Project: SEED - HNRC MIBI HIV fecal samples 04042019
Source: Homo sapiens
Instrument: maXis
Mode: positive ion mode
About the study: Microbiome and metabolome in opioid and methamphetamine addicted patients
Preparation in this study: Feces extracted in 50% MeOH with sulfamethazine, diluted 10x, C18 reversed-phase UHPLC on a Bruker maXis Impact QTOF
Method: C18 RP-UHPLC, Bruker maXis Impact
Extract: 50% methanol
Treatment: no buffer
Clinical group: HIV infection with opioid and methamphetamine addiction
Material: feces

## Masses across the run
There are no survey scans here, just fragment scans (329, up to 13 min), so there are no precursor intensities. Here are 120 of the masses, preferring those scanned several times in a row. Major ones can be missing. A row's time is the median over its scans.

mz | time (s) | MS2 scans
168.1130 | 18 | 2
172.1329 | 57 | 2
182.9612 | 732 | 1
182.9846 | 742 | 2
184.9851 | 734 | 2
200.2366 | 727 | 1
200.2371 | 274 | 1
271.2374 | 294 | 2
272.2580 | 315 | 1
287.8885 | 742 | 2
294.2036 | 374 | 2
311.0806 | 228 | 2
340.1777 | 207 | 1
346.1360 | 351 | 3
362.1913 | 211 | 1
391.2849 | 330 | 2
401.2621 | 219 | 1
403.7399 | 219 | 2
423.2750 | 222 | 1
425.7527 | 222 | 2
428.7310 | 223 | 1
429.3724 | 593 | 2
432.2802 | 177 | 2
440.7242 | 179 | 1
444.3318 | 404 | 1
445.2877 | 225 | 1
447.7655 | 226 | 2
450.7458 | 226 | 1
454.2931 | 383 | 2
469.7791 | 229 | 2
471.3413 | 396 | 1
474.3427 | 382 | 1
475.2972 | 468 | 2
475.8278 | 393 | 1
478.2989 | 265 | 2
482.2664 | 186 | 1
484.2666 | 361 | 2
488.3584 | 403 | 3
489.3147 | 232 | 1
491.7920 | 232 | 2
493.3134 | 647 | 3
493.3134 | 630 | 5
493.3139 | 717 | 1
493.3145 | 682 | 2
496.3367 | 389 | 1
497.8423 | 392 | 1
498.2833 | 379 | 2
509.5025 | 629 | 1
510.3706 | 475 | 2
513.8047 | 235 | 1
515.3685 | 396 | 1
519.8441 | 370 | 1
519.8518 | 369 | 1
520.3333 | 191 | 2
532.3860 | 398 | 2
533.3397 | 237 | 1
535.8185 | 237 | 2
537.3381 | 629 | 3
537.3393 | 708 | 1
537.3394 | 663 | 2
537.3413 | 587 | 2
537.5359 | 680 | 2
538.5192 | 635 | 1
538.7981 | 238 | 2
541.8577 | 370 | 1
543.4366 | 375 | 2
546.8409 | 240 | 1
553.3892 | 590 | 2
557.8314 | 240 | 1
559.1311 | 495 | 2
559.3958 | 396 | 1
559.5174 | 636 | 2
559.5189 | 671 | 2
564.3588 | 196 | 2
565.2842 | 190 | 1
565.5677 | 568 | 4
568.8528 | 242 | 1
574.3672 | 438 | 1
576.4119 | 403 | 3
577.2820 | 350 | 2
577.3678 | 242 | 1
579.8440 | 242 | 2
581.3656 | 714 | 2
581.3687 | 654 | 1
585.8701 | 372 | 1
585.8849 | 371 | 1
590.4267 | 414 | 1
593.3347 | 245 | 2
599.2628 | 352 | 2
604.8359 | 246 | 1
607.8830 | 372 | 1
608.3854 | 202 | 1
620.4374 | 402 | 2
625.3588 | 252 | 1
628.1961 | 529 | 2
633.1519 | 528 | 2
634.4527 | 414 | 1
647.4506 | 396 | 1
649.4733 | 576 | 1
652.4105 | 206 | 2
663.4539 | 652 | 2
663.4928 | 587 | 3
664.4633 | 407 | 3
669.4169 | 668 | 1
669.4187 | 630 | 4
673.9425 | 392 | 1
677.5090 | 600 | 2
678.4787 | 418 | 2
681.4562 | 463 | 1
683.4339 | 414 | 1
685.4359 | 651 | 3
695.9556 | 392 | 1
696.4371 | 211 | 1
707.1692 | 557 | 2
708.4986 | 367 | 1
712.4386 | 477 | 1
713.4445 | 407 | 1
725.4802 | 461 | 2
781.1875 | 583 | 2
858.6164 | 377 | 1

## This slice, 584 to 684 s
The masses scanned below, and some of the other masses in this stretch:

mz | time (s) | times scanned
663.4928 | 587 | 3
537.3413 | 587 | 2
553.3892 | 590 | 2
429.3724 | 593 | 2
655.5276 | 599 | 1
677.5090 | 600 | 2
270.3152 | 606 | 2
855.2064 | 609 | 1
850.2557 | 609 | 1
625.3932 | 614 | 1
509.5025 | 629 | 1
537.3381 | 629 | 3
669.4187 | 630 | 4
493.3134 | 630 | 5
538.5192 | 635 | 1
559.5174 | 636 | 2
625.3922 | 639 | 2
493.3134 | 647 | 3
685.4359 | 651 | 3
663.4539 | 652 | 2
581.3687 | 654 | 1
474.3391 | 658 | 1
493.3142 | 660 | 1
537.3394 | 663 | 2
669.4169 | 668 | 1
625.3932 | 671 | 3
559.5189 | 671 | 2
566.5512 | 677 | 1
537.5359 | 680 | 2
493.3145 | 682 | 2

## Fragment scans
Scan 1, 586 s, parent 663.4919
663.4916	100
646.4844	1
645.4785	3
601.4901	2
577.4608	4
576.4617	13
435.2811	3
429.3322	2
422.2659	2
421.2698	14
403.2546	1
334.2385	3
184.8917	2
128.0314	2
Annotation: Ion formula C36H68N2NaO7+; adduct and structure open.
Peak formulas, by exact mass: 128.0314 = C3H7NNaO3+; 334.2385 = C23H30N2+•; 403.2546 = C21H36N2NaO4+; 435.2811 = C22H40N2NaO5+; 576.4617 = C35H62NO5+; 601.4901 = C35H66N2NaO4+ (loss of CH2O3); 645.4785 = C36H66N2NaO6+ (loss of H2O); 663.4916 = C36H68N2NaO7+ (precursor)

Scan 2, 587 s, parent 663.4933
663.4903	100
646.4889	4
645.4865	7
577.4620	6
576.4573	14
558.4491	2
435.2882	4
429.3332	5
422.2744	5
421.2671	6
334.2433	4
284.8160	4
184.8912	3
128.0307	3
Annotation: Tentatively Topostin D (D640), CCCCCCCCCCCCCC(CC(=O)NCC(=O)NC(CO)C(=O)O)OC(=O)CCCCCCCCCCCC(C)C or a related isomer (C36H68N2O7, [M+Na]+).
Peak formulas, by exact mass: 128.0307 = C3H7NNaO3+; 421.2671 = C21H38N2NaO5+; 429.3332 = C26H46NaO3+; 646.4889 = C36H67N2NaO6+•; 663.4903 = C36H68N2NaO7+ (precursor)

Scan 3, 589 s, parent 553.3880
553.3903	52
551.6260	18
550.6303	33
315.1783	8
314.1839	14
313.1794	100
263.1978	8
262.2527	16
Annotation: Ion formula probably C30H58NaO5S+.
Peak formulas, by exact mass: 263.1978 = C15H28NaO2+; 313.1794 = C15H30NaO3S+; 553.3903 = C30H58NaO5S+ (precursor)
Structure candidates for C30H58O5S [M+Na]+, most likely first: 0.37 Didodecyl 3,3'-sulphinylbispropionate, CCCCCCCCCCCCOC(=O)CC[S+]([O-])CCC(=O)OCCCCCCCCCCCC; 0.63 something else

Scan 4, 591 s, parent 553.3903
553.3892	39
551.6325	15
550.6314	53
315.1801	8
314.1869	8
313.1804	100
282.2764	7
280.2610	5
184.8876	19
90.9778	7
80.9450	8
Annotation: [M+Na]+ of C30H58O5S; probably CCCCCCCCCCCCOC(=O)CCSCCC(=O)OCCCCCCC(O)CCCCC or a near isomer. Another ion of the same compound would help confirm this.
Peak formulas, by exact mass: 313.1804 = C15H30NaO3S+; 553.3892 = C30H58NaO5S+ (precursor)

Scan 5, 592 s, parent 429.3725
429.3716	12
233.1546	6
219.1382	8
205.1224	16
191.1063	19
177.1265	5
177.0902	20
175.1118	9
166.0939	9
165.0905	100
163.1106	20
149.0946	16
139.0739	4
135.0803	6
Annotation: C29H49O2+; most likely C29H48O2 as [M+H]+. No structure assigned.
Peak formulas, by exact mass: 135.0803 = C9H11O+; 139.0739 = C8H11O2+; 149.0946 = C10H13O+; 163.1106 = C11H15O+; 165.0905 = C10H13O2+; 175.1118 = C12H15O+; 177.0902 = C11H13O2+; 177.1265 = C12H17O+; 191.1063 = C12H15O2+; 205.1224 = C13H17O2+; 219.1382 = C14H19O2+; 429.3716 = C29H49O2+ (precursor)

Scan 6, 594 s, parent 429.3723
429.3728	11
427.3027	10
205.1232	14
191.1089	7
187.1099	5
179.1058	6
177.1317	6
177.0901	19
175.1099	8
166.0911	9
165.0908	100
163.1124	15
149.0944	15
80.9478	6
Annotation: Ion formula C29H49O2+; adduct and structure open. A better scan would help confirm this.
Peak formulas, by exact mass: 165.0908 = C10H13O2+; 177.0901 = C11H13O2+; 179.1058 = C11H15O2+; 429.3728 = C29H49O2+ (precursor)

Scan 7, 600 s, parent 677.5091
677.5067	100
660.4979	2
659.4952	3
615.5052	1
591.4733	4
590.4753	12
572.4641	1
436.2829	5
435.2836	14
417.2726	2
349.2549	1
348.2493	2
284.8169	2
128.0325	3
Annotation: Ion formula probably C37H70N2NaO7+. A better scan would help confirm this.

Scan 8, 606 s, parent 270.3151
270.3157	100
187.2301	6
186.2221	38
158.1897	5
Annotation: Ion formula C18H40N+; adduct and structure open.

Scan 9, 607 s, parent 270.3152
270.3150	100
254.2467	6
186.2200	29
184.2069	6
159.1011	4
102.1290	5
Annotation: Ion formula C18H40N+; adduct and structure open. Class: Organonitrogen compounds. A better scan would help confirm this.
Peak formulas, by exact mass: 186.2200 = C12H28N+ (loss of C6H12); 270.3150 = C18H40N+ (precursor)

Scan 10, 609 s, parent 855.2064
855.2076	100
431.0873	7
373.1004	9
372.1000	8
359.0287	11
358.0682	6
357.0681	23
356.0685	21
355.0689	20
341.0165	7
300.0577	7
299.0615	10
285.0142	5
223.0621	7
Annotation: Likely siloxane background ion. A better scan would help confirm this.

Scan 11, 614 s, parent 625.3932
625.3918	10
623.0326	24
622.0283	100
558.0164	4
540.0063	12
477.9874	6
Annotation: Ion formula probably C34H57O10+. This spectrum alone may not be enough to confirm it. Some main peaks are unassigned, so the spectrum may be mixed.

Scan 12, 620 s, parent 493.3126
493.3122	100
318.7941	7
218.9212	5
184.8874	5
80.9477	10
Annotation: Ion formula C26H46NaO7+; adduct and structure open. Another ion of the same compound would help confirm this.

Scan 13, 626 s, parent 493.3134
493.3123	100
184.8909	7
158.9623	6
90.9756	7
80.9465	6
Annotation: Ion formula probably C26H46NaO7+. Another ion of the same compound would help confirm this.

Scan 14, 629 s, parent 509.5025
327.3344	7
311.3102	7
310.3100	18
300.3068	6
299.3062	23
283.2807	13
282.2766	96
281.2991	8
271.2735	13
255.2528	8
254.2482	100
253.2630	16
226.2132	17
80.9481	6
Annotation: Ion formula C32H65N2O2+; adduct and structure open. A better scan would help confirm this.

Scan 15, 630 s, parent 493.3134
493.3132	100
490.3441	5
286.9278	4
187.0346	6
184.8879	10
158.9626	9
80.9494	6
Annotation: Ion formula probably C26H46NaO7+. Another ion of the same compound would help confirm this.

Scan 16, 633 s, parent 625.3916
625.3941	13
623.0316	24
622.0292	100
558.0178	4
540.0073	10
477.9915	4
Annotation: Ion formula probably C32H58NaO10+. Another ion of the same compound would help confirm this. Some main peaks are unassigned, so the spectrum may be mixed.

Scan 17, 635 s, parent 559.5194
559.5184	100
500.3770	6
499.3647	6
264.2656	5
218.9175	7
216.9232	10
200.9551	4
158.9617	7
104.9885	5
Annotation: Likely inorganic or metal-containing ion. A better scan would help confirm this.

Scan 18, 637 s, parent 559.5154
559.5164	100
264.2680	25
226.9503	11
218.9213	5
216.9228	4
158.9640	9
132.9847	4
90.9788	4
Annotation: Likely inorganic or metal-containing ion.

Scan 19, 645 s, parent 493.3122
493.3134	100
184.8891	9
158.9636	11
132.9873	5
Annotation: Ion formula probably C26H46NaO7+. Another ion of the same compound would help confirm this.

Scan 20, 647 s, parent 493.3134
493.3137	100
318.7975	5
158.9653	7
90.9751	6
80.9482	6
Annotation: Ion formula probably C26H46NaO7+. Another ion of the same compound would help confirm this.

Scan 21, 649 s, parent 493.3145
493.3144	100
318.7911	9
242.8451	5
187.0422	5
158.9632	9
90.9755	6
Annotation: Ion formula probably C26H46NaO7+. Another ion of the same compound would help confirm this.

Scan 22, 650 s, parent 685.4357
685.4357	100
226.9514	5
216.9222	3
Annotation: Ion formula C42H63NaO4P+; adduct and structure open. Another ion of the same compound would help confirm this.

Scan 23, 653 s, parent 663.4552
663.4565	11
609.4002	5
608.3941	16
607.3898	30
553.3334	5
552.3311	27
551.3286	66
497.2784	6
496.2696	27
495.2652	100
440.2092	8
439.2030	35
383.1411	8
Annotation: Neutral formula C42H63O4P ([M+H]+); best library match Tris(2,4-di-tert-butylphenyl)phosphate, SMILES CC(C)(C)c1ccc(OP(=O)(Oc2ccc(C(C)(C)C)cc2C(C)(C)C)Oc2ccc(C(C)(C)C)cc2C(C)(C)C)c(C(C)(C)C)c1.
Peak formulas, by exact mass: 383.1411 = C22H24O4P+; 439.2030 = C26H32O4P+; 495.2652 = C30H40O4P+; 497.2784 = C30H42O4P+; 551.3286 = C34H48O4P+; 607.3898 = C38H56O4P+ (loss of C4H8); 608.3941 = C38H57O4P+•; 663.4565 = C42H64O4P+ (precursor)

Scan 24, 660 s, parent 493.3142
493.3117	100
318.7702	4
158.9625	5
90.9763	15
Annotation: Ion formula probably C26H46NaO7+. Another ion of the same compound would help confirm this.

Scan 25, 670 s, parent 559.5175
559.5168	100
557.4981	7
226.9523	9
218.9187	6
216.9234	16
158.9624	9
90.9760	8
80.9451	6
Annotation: Likely inorganic or metal-containing ion.

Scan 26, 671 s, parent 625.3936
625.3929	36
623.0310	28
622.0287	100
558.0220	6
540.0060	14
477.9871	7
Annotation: Ion formula probably C34H57O10+. This spectrum alone may not be enough to confirm it. Some main peaks are unassigned, so the spectrum may be mixed.

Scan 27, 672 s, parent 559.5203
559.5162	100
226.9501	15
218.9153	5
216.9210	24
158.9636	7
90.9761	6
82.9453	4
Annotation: Likely inorganic or metal-containing ion.

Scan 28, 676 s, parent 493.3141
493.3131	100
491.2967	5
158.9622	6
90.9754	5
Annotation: Ion formula probably C26H46NaO7+. Another ion of the same compound would help confirm this.

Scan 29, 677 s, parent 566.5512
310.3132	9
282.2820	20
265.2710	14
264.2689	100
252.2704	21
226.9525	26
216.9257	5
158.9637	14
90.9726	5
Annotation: Tentatively the lipid Cer 36:1;O2 (C36H71NO3, [M+H]+). A better scan would help confirm this.
Peak formulas, by exact mass: 264.2689 = C18H34N+

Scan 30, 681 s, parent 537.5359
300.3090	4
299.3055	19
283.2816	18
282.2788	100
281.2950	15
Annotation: Tentatively N-[2-(hexadecanoylamino)ethyl]hexadecanamide, CCCCCCCCCCCCCCCC(=O)NCCNC(=O)CCCCCCCCCCCCCCC or a related isomer (C34H68N2O2, [M+H]+).
Peak formulas, by exact mass: 281.2950 = C18H37N2+; 282.2788 = C18H36NO+; 299.3055 = C18H39N2O+

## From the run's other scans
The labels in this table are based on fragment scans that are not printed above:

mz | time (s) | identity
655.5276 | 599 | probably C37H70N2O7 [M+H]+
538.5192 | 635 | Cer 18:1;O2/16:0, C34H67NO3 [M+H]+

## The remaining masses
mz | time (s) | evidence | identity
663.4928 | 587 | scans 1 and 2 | tentatively Topostin D (D640) or an isomer, C36H68N2O7 [M+Na]+
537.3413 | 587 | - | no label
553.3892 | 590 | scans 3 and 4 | likely CCCCCCCCCCCCOC(=O)CCSCCC(=O)OCCCCCCC(O)CCCCC or an isomer, C30H58O5S [M+Na]+, usually a lab contaminant
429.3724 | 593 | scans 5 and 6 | probably C29H48O2 [M+H]+
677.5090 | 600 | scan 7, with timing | probably [M+Na]+ of the molecule that gives 655.5276 (C37H70N2O7)
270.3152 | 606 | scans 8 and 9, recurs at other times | probably C18H40N+ (perhaps background, or a peak's tail)
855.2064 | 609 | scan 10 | probably a siloxane background ion
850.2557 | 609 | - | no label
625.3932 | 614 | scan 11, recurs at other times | tentatively C34H57O10+ (the spectrum may be mixed) (perhaps background, or a peak's tail)
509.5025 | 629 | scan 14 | probably C32H65N2O2+
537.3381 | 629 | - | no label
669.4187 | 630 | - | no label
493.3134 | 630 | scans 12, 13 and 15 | probably C26H46NaO7+
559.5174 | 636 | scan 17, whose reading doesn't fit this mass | no label
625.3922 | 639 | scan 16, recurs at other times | tentatively C32H58NaO10+ (the spectrum may be mixed) (perhaps background, or a peak's tail)
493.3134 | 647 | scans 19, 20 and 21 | tentatively C26H46NaO7+
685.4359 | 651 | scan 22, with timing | probably [M+Na]+ of the molecule that gives 663.4539 (putatively Tris(2,4-di-tert-butylphenyl)phosphate), usually a lab contaminant
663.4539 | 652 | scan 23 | putatively Tris(2,4-di-tert-butylphenyl)phosphate, C42H63O4P [M+H]+, usually a lab contaminant
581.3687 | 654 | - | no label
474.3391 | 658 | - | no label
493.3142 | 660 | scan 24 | tentatively C26H46NaO7+
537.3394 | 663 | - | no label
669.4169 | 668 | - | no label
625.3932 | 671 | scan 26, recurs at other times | tentatively C34H57O10+ (the spectrum may be mixed) (perhaps background, or a peak's tail)
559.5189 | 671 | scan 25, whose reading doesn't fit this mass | no label
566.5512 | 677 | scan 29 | tentatively Cer 36:1;O2, C36H71NO3 [M+H]+
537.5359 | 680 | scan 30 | tentatively N-[2-(hexadecanoylamino)ethyl]hexadecanamide or an isomer, C34H68N2O2 [M+H]+, usually a lab contaminant
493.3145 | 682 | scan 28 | tentatively C26H46NaO7+

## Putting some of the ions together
- At 599 s, 2 masses probably come from one molecule, C37H70N2O7: 655.5276 [M+H]+ and 677.5090 [M+Na]+.
- At 652 s, 2 masses probably come from one molecule, putatively Tris(2,4-di-tert-butylphenyl)phosphate (C42H63O4P), usually a lab contaminant: 663.4539 [M+H]+ and 685.4359 [M+Na]+.